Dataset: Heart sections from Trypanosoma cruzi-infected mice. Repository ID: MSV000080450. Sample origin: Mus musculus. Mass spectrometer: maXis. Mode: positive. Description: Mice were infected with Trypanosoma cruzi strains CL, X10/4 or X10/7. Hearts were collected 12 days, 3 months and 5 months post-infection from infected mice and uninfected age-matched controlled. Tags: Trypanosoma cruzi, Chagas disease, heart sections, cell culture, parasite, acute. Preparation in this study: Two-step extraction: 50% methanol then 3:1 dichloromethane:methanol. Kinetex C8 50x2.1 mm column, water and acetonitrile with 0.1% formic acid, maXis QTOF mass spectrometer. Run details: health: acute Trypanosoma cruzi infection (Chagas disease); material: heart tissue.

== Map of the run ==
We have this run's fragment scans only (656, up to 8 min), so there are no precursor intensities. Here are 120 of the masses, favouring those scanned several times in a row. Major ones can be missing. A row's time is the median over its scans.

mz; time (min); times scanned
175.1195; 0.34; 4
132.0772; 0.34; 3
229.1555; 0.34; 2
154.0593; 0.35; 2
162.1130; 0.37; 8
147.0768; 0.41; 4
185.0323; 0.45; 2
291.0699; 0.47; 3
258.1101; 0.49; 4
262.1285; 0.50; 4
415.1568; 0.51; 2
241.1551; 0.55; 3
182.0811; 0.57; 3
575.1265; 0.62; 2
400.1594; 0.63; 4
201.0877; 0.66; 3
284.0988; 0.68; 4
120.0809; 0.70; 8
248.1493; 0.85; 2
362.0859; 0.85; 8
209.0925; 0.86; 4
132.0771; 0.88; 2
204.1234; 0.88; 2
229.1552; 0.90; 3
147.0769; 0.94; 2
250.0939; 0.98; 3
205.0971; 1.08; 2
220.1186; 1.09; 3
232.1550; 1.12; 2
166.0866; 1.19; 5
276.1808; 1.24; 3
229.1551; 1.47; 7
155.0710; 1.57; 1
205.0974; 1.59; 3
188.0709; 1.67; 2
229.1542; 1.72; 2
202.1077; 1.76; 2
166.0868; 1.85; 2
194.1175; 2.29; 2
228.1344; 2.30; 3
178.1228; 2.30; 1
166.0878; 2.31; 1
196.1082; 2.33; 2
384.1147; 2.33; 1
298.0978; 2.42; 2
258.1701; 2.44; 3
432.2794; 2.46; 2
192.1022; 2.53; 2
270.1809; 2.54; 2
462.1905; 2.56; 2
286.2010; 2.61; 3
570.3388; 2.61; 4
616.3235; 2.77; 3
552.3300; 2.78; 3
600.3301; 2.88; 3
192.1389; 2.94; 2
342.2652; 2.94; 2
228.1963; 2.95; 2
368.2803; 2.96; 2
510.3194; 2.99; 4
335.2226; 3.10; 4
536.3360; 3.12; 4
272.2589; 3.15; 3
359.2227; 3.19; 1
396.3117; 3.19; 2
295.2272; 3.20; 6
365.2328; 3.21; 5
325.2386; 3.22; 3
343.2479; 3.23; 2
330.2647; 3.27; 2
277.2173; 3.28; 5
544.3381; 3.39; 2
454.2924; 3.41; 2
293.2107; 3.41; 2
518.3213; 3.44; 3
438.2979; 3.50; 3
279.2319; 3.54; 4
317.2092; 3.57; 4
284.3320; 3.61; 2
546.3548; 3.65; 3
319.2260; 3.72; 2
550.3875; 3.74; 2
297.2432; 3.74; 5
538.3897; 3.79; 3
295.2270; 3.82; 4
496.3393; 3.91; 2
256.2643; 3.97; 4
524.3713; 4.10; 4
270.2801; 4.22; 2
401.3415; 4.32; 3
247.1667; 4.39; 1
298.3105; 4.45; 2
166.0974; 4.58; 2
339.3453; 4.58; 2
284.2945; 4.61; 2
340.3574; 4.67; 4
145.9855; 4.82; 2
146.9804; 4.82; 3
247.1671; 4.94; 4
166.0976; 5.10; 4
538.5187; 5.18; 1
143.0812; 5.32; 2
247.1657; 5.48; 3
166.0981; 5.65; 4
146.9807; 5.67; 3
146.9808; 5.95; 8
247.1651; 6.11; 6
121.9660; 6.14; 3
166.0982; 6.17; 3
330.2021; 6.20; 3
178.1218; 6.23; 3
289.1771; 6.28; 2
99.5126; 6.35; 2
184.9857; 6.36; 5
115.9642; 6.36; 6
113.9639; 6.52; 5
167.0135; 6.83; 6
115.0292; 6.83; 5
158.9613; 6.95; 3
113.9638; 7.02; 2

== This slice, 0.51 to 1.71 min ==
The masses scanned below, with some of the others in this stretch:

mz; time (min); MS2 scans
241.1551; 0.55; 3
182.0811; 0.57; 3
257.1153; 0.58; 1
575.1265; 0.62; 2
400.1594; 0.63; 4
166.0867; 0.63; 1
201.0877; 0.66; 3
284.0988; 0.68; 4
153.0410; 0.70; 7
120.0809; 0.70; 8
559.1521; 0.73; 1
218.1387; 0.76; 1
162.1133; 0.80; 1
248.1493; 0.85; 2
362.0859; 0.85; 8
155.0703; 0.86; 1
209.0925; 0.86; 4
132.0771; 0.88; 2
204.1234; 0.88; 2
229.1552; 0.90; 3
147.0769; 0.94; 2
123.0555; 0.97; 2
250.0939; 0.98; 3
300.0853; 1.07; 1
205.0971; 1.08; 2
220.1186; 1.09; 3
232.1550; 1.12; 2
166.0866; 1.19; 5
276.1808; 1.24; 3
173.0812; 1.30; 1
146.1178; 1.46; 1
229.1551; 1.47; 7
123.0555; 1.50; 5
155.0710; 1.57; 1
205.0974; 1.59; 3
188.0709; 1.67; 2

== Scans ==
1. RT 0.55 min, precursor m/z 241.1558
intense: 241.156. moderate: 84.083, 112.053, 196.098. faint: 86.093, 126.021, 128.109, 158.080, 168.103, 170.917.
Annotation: Ion formula probably C12H21N2O3+. This scan alone may not settle the call.

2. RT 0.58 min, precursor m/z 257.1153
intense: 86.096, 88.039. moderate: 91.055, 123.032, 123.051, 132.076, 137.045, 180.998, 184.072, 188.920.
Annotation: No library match. No formula scored well. Low-mass fragments fit 88.039 C3H6NO2+, 86.096 C5H12N+.

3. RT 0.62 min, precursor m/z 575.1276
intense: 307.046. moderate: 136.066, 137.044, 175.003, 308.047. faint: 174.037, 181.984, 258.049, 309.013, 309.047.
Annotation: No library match. No formula scored well.

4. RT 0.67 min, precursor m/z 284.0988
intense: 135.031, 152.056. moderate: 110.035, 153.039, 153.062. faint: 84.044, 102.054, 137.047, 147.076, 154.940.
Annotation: Ion C10H14N5O5+, likely [M+H]+ of C10H13N5O5; structure open. Class: Purine nucleosides.
Peaks:
153.039 C5H5N4O2+
152.056 C5H6N5O+
137.047 C5H5N4O+
135.031 C5H3N4O+
110.035 C4H4N3O+
Possible structures for C10H13N5O5 [M+H]+ (probability):
Guanosine, Nc1nc2c(ncn2C2OC(CO)C(O)C2O)c(=O)[nH]1 42%
none of these 58%

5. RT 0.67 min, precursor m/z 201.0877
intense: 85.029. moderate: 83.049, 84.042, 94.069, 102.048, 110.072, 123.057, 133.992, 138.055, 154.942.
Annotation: Ion formula probably C8H13N2O4+. This scan alone may not settle the call.
Peaks:
138.055 C7H8NO2+ (CH5NO2 lost)
123.057 C6H7N2O+ (C2H6O3 lost)
85.029 C4H5O2+
83.049 C5H7O+

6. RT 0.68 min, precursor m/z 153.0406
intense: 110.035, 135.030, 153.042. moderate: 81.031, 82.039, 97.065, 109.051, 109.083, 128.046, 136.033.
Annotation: Ion C5H5N4O2+, likely [M+H]+ of C5H4N4O2; structure open.
Peaks:
153.042 precursor
135.030 C5H3N4O+ (H2O lost)
110.035 C4H4N3O+ (HNCO lost)
109.051 C4H5N4+ (CO2 lost)
82.039 C3H4N3+ (C2HNO2 lost)
Possible structures for C5H4N4O2 [M+H]+ (probability):
3-hydroxy-7H-purin-6-one, O=c1ncn(O)c2nc[nH]c12 8%
Oxypurinol, O=c1nc2[nH][nH]cc-2c(=O)[nH]1 5%
3-hydroxy-7H-purin-2-one, O=c1ncc2[nH]cnc2n1O 3%
none of these 84%

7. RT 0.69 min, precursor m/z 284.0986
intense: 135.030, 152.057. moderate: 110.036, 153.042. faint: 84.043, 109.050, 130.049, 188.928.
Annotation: Ion C10H14N5O5+, likely [M+H]+ of C10H13N5O5; structure open.
Peaks:
153.042 C5H5N4O2+
152.057 C5H6N5O+
130.049 C5H8NO3+
84.043 C4H6NO+
Possible structures for C10H13N5O5 [M+H]+ (probability):
Guanosine, Nc1nc2c(ncn2C2OC(CO)C(O)C2O)c(=O)[nH]1 42%
none of these 58%

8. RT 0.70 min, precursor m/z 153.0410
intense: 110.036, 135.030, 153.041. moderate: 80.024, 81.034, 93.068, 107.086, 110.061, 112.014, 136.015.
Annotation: The ion is C5H5N4O2+.
Peaks:
153.041 precursor
135.030 C5H3N4O+ (H2O lost)
112.014 C3H2N3O2+ (C2H3N lost)
110.036 C4H4N3O+ (HNCO lost)
80.024 C3H2N3+ (C2H3NO2 lost)

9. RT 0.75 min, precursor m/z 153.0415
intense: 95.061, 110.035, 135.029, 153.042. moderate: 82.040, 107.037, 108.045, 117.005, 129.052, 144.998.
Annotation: Ion C5H5N4O2+, likely [M+H]+ of C5H4N4O2; structure open.
Peaks:
153.042 precursor
135.029 C5H3N4O+ (H2O lost)
110.035 C4H4N3O+ (HNCO lost)
107.037 C4H3N4+ (CH2O2 lost)
82.040 C3H4N3+ (C2HNO2 lost)
Possible structures for C5H4N4O2 [M+H]+ (probability):
Oxypurinol, O=c1nc2[nH][nH]cc-2c(=O)[nH]1 17%
9-hydroxy-1H-purin-6-one, O=c1[nH]cnc2c1ncn2O 6%
none of these 77%

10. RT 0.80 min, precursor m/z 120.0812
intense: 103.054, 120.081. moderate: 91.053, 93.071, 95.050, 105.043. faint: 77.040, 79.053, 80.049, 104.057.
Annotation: The ion is C8H10N+.
Peaks:
120.081 precursor
103.054 C8H7+ (NH3 lost)
93.071 C7H9+ (HCN lost)
91.053 C7H7+ (CH3N lost)
80.049 C5H6N+ (C3H4 lost)
79.053 C6H7+ (C2H3N lost)
77.040 C6H5+ (C2H5N lost)

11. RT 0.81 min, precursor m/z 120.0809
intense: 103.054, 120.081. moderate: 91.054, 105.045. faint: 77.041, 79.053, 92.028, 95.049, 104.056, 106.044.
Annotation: The ion is C8H10N+.
Peaks:
120.081 precursor
103.054 C8H7+ (NH3 lost)
91.054 C7H7+ (CH3N lost)

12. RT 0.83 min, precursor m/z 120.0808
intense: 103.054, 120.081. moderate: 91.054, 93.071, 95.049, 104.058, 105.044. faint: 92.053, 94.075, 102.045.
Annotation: The ion is C8H10N+. This scan alone may not settle the call.
Peaks:
120.081 precursor
103.054 C8H7+ (NH3 lost)
93.071 C7H9+ (HCN lost)
91.054 C7H7+ (CH3N lost)

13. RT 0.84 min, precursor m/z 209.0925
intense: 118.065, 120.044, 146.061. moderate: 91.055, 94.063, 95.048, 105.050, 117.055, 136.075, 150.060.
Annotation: C10H12N2O3, [M+H]+: Kynurenine or an isomer (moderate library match). OC(=O)C(N)CC(=O)c1ccccc1N. (Organic oxygen compounds / Organooxygen compounds).
Peaks:
146.061 C9H8NO+ (CH5NO2 lost)
136.075 C8H10NO+ (C2H3NO2 lost)
120.044 C7H6NO+ (C3H7NO2 lost)
118.065 C8H8N+ (C2H5NO3 lost)
117.055 C5H9O3+ (C5H4N2 lost)
91.055 C7H7+

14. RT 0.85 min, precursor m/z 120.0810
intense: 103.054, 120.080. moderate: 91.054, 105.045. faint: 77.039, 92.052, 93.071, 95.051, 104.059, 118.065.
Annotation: The ion is C8H10N+.
Peaks:
120.080 precursor
103.054 C8H7+ (NH3 lost)
91.054 C7H7+ (CH3N lost)
77.039 C6H5+ (C2H5N lost)

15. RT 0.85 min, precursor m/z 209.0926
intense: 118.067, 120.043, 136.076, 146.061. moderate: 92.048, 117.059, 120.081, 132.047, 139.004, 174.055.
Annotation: Ion C10H13N2O3+, likely [M+H]+ of C10H12N2O3; structure open.
Peaks:
174.055 C10H8NO2+ (H2O + NH3 lost)
146.061 C9H8NO+ (CH5NO2 lost)
136.076 C8H10NO+ (C2H3NO2 lost)
120.081 C8H10N+ (C2H3NO3 lost)
120.043 C7H6NO+ (C3H7NO2 lost)
92.048 C6H6N+
Possible structures for C10H12N2O3 [M+H]+ (probability):
Kynurenine, Nc1ccccc1C(=O)CC(N)C(=O)O 26%
none of these 74%

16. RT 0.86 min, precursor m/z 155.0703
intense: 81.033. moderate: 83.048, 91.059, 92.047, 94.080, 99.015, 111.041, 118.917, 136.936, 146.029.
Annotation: Ion C8H11O3+, likely [M+H]+ of C8H10O3; structure open.
Peaks:
83.048 C5H7O+ (C3H4O2 lost)
81.033 C5H5O+ (C3H6O2 lost)
Possible structures for C8H10O3 [M+H]+ (probability):
Furfuryl propionate, CCC(=O)OCc1ccco1 13%
methyl 3-(furan-3-yl)propanoate, COC(=O)CCc1ccoc1 3%
none of these 84%

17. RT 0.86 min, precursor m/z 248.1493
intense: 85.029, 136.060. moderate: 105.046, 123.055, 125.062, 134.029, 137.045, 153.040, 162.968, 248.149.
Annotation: Tentatively the lipid CAR 4:0;O (C11H21NO5, [M+H]+). This scan alone may not settle the call.
Peaks:
248.149 precursor
137.045 C4H9O5+
136.060 C4H10NO4+
85.029 C4H5O2+

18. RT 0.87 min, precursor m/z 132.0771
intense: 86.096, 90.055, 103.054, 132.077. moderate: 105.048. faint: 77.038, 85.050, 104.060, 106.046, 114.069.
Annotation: [M+H]+ of C4H9N3O2, probably Creatine, CN(CC(=O)O)C(=N)N. Class: Carboxylic acids and derivatives.
Peaks:
132.077 precursor
90.055 C3H8NO2+ (CH2N2 lost)
Possible structures for C4H9N3O2 [M+H]+ (probability):
Creatine, CN(CC(=O)O)C(=N)N 83%
2-carbamimidamidopropanoic acid, CC(NC(=N)N)C(=O)O 3%
none of these 14%

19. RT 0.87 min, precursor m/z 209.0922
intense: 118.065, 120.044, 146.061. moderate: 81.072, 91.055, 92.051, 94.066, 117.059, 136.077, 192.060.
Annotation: Level 3: C10H12N2O3 | [M+H]+ | Kynurenine or isomer | Nc1ccccc1C(=O)CC(N)C(=O)O.
Peaks:
146.061 C9H8NO+ (CH5NO2 lost)
136.077 C8H10NO+ (C2H3NO2 lost)
120.044 C7H6NO+ (C3H7NO2 lost)
118.065 C8H8N+ (C2H5NO3 lost)
94.066 C6H8N+
92.051 C6H6N+
91.055 C7H7+

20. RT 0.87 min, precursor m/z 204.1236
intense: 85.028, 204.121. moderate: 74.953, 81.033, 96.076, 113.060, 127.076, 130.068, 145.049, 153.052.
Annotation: The ion is C9H18NO4+.
Peaks:
204.121 precursor
145.049 C6H9O4+ (C3H9N lost)
127.076 C7H11O2+ (C2H7NO2 lost)
113.060 C6H9O2+ (C3H9NO2 lost)
85.028 C4H5O2+
81.033 C5H5O+

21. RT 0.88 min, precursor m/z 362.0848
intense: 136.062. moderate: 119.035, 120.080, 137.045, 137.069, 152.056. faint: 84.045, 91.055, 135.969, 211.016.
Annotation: Ion C11H17N5O7P+, likely [M+H]+ of C11H16N5O7P; structure open. This scan alone may not settle the call.
Peaks:
120.080 C8H10N+
91.055 C7H7+
84.045 C4H6NO+
Possible structures for C11H16N5O7P [M+H]+ (probability):
COP(=O)(O)OCC1OC(n2cnc3c(N)ncnc32)C(O)C1O 16%
2'-O-methyladenosine 5'-monophosphate, COC1C(O)C(COP(=O)(O)O)OC1n1cnc2c(N)ncnc21 8%
none of these 76%

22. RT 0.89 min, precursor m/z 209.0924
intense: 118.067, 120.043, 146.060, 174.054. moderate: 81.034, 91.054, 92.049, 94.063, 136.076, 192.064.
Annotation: Level 3: C10H12N2O3 | [M+H]+ | Kynurenine or isomer | Nc1ccccc1C(=O)CC(N)C(=O)O.
Peaks:
192.064 C10H10NO3+ (NH3 lost)
174.054 C10H8NO2+ (H2O + NH3 lost)
146.060 C9H8NO+ (CH5NO2 lost)
136.076 C8H10NO+ (C2H3NO2 lost)
120.043 C7H6NO+ (C3H7NO2 lost)
118.067 C8H8N+ (C2H5NO3 lost)
92.049 C6H6N+
91.054 C7H7+

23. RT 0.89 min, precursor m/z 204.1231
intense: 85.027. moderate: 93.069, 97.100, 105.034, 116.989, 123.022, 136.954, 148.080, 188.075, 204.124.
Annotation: Ion formula probably C9H18NO4+.
Peaks:
204.124 precursor
105.034 C7H5O+
97.100 C7H13+
93.069 C7H9+
85.027 C4H5O2+

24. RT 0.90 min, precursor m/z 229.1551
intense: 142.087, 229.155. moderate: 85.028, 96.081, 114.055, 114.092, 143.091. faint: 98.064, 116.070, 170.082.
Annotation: [M]+ of C11H21N2O3; best candidate, uncertain: Tmap, CC(C(=O)N1CCCC1C(=O)[O-])[N+](C)(C)C.
Peaks:
229.155 precursor
142.087 C7H12NO2+ (C4H9NO lost)
116.070 C5H10NO2+
114.092 C6H12NO+
114.055 C5H8NO2+
96.081 C6H10N+
85.028 C4H5O2+
Possible structures (probability):
Tmap, CC(C(=O)N1CCCC1C(=O)[O-])[N+](C)(C)C as [M]+ 68%
C[N+](C)(C)CCC(=O)N1CCCC1C(=O)O as [M]+ (in silico) 3%
none of these 29%

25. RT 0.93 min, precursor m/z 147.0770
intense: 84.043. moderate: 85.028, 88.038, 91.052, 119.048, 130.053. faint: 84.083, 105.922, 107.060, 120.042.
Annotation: [M+H]+ of C5H10N2O3, probably Glutamine, NC(=O)CCC(N)C(=O)O. Class: Carboxylic acids and derivatives.
Peaks:
88.038 C3H6NO2+ (C2H5NO lost)
85.028 C4H5O2+ (CH6N2O lost)
84.043 C4H6NO+ (CH5NO2 lost)
Possible structures for C5H10N2O3 [M+H]+ (probability):
Glutamine, NC(=O)CCC(N)C(=O)O 87%
none of these 13%

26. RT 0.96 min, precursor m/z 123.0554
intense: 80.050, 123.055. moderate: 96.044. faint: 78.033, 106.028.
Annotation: Nicotinamide, NC(=O)c1cccnc1; C6H6N2O, [M+H]+. No standard was run. Class: Pyridines and derivatives.
Peaks:
123.055 precursor
106.028 C6H4NO+ (NH3 lost)
96.044 C5H6NO+ (HCN lost)
80.050 C5H6N+ (HNCO lost)
78.033 C5H4N+ (CH3NO lost)
Possible structures for C6H6N2O [M+H]+ (probability):
Nicotinamide, NC(=O)c1cccnc1 90%
none of these 10%

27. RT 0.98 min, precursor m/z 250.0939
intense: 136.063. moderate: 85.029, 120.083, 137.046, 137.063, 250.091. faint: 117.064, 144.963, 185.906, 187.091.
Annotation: Ion C10H12N5O3+, likely [M+H]+ of C10H11N5O3; structure open.
Peaks:
250.091 precursor
137.046 C5H5N4O+
85.029 C4H5O2+

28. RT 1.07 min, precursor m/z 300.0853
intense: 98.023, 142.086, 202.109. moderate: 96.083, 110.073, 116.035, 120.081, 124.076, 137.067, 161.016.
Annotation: Ion C9H19NO8P+, likely [M+H]+ of C9H18NO8P; structure open.
Peaks:
202.109 C9H16NO4+ (H3PO4 lost)
142.086 C7H12NO2+
124.076 C7H10NO+
120.081 C8H10N+
116.035 C4H6NO3+
98.023 C4H4NO2+
Possible structures for C9H18NO8P [M+H]+ (probability):
Phosphopantothenic acid, CC(C)(COP(=O)(O)O)C(O)C(=O)NCCC(=O)O 46%
CC(C)(CO)C(OP(=O)(O)O)C(=O)NCCC(=O)O 6%
CC(C)(CO)C(O)C(=O)NCCC(=O)OP(=O)(O)O 5%
none of these 43%

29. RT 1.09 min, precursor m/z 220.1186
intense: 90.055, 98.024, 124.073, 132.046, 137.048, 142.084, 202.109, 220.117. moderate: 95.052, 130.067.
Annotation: Ion formula probably C9H18NO5+.

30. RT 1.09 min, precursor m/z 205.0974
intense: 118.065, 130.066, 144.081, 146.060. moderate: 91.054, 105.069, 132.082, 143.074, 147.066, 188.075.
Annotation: C11H12N2O2, [M+H]+: Tryptophan or an isomer (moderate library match). c12ccccc1c(CC(N)C(=O)O)c[nH]2.
Peaks:
146.060 C9H8NO+ (C2H5NO lost)
144.081 C10H10N+ (CH3NO2 lost)
132.082 C9H10N+ (C2H3NO2 lost)
130.066 C9H8N+ (C2H5NO2 lost)
118.065 C8H8N+ (C3H5NO2 lost)
91.054 C7H7+

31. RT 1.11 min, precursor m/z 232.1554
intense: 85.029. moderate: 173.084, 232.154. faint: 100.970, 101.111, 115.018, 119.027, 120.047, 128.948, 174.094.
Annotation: The ion is C11H22NO4+.
Peaks:
232.154 precursor
85.029 C4H5O2+

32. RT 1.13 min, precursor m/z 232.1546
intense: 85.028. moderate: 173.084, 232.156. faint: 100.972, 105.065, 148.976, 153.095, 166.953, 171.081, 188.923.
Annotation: The ion is C11H22NO4+.
Peaks:
232.156 precursor
85.028 C4H5O2+

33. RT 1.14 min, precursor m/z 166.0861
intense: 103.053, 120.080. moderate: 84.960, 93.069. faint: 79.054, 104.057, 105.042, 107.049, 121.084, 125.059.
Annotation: Phenylalanine, C9H11NO2, [M+H]+, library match (level 2). SMILES NC(Cc1ccccc1)C(=O)O.
Peaks:
120.080 C8H10N+ phenylalanine immonium
107.049 C7H7O+ (C2H5NO lost)
103.053 C8H7+ (CH5NO2 lost)
93.069 C7H9+ (C2H3NO2 lost)
79.054 C6H7+ (C3H5NO2 lost)

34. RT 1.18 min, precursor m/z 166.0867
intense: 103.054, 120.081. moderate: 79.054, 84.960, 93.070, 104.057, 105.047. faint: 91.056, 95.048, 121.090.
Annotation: Phenylalanine, NC(Cc1ccccc1)C(=O)O; C9H11NO2, [M+H]+. No standard was run. Class: Carboxylic acids and derivatives.
Peaks:
120.081 C8H10N+ phenylalanine immonium
103.054 C8H7+ (CH5NO2 lost)
95.048 C6H7O+ (C3H5NO lost)
93.070 C7H9+ (C2H3NO2 lost)
91.056 C7H7+ benzyl/tropylium
79.054 C6H7+ (C3H5NO2 lost)
Possible structures for C9H11NO2 [M+H]+ (probability):
Phenylalanine, NC(Cc1ccccc1)C(=O)O 92%
none of these 8%

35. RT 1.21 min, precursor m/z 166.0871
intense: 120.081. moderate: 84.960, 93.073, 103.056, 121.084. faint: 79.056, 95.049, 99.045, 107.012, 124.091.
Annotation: Tentative: Phenylalanine (C9H11NO2, [M+H]+), NC(Cc1ccccc1)C(=O)O, or a close isomer.
Peaks:
120.081 C8H10N+ (CH2O2 lost)
103.056 C8H7+ (CH5NO2 lost)
95.049 C6H7O+ (C3H5NO lost)
79.056 C6H7+ (C3H5NO2 lost)

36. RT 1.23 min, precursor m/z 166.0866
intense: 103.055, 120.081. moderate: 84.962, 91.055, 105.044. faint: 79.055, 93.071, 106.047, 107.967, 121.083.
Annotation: Putatively Phenylalanine (C9H11NO2, [M+H]+): NC(Cc1ccccc1)C(=O)O.
Peaks:
120.081 C8H10N+ phenylalanine immonium
103.055 C8H7+ (CH5NO2 lost)
93.071 C7H9+ (C2H3NO2 lost)
91.055 C7H7+ benzyl/tropylium
79.055 C6H7+ (C3H5NO2 lost)

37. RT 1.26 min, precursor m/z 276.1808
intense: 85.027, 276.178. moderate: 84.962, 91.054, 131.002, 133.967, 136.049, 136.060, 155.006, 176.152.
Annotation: Ion formula probably C13H26NO5+. This scan alone may not settle the call. Some main peaks are unassigned, so the spectrum may be mixed.

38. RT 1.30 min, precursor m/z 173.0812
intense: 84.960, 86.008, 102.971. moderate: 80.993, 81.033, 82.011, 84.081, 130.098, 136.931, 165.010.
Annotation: Likely inorganic or metal-containing ion. This scan alone may not settle the call.

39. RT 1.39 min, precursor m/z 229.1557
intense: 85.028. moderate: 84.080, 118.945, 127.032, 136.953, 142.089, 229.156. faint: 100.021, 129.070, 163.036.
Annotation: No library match. Ranked ion formulas (unconfirmed): C11H21N2O3+ 0.15. Low-mass fragments fit 84.080 C5H10N+. Often a marker: 84.080 (lysine or pipecolate immonium); isomers are possible.

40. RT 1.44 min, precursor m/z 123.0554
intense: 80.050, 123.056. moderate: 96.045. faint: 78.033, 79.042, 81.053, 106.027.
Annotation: Nicotinamide, NC(=O)c1cccnc1; C6H6N2O, [M+H]+. No standard was run. Class: Pyridines and derivatives.
Peaks:
123.056 precursor
96.045 C5H6NO+ (HCN lost)
80.050 C5H6N+ (HNCO lost)
78.033 C5H4N+ (CH3NO lost)
Possible structures for C6H6N2O [M+H]+ (probability):
Nicotinamide, NC(=O)c1cccnc1 90%
none of these 10%

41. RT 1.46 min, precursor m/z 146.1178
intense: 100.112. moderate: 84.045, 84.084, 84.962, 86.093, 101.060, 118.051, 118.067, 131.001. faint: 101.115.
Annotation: The ion is C7H16NO2+. Class: Carboxylic acids and derivatives.
Peaks:
101.060 C5H9O2+ (C2H7N lost)
100.112 C6H14N+ (CH2O2 lost)
84.045 C4H6NO+

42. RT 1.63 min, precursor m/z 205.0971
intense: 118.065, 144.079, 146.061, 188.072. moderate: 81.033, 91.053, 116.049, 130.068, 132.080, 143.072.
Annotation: [M+H]+ of C11H12N2O2; best candidate, uncertain: Tryptophan, NC(Cc1c[nH]c2ccccc12)C(=O)O.
Peaks:
188.072 C11H10NO2+ (NH3 lost)
146.061 C9H8NO+ (C2H5NO lost)
132.080 C9H10N+ (C2H3NO2 lost)
118.065 C8H8N+ (C3H5NO2 lost)
116.049 C8H6N+ (C3H7NO2 lost)
91.053 C7H7+
81.033 C5H5O+
Possible structures for C11H12N2O2 [M+H]+ (probability):
Tryptophan, NC(Cc1c[nH]c2ccccc12)C(=O)O 69%
none of these 31%

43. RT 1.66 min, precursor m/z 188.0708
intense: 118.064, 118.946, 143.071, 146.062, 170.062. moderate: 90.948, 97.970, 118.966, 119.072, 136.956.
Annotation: The ion is C11H10NO2+. Some main peaks are unassigned, so the spectrum may be mixed.

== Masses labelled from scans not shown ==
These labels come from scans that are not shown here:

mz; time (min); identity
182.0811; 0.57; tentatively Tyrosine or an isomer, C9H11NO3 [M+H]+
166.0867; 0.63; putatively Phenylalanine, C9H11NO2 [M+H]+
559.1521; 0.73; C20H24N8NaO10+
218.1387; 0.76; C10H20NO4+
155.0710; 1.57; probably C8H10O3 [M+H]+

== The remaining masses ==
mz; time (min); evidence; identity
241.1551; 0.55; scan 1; tentatively C12H21N2O3+
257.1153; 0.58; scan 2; unknown
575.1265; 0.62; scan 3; unknown
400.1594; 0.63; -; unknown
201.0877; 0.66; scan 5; tentatively C8H13N2O4+
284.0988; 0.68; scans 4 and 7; probably C10H13N5O5 [M+H]+
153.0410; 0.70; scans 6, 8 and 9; probably C5H4N4O2 [M+H]+
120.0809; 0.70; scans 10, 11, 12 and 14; C8H10N+
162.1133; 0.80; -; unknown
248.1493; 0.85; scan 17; tentatively CAR 4:0;O, C11H21NO5 [M+H]+
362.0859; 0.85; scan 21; probably C11H16N5O7P [M+H]+
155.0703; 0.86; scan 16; probably C8H10O3 [M+H]+
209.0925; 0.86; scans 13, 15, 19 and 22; tentatively Kynurenine or an isomer, C10H12N2O3 [M+H]+
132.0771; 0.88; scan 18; likely Creatine, C4H9N3O2 [M+H]+
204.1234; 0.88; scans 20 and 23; C9H18NO4+
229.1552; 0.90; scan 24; tentatively Tmap, C11H21N2O3 [M]+
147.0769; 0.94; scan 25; likely Glutamine, C5H10N2O3 [M+H]+
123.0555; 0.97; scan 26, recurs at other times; Nicotinamide, C6H6N2O [M+H]+ (perhaps background, or a peak's tail)
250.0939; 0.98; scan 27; probably C10H11N5O3 [M+H]+
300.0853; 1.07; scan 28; probably C9H18NO8P [M+H]+
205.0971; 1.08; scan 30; tentatively Tryptophan or an isomer, C11H12N2O2 [M+H]+
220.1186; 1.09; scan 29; tentatively C9H18NO5+
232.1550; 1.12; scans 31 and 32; C11H22NO4+
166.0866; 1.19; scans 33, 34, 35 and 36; putatively Phenylalanine, C9H11NO2 [M+H]+
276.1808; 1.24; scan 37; tentatively C13H26NO5+ (the spectrum may be mixed)
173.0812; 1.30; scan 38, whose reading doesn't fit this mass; unknown
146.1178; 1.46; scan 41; C7H16NO2+
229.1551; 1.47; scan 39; unknown
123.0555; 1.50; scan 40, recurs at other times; Nicotinamide, C6H6N2O [M+H]+ (perhaps background, or a peak's tail)
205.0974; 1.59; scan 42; tentatively Tryptophan, C11H12N2O2 [M+H]+
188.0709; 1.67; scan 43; probably C11H10NO2+ (the spectrum may be mixed)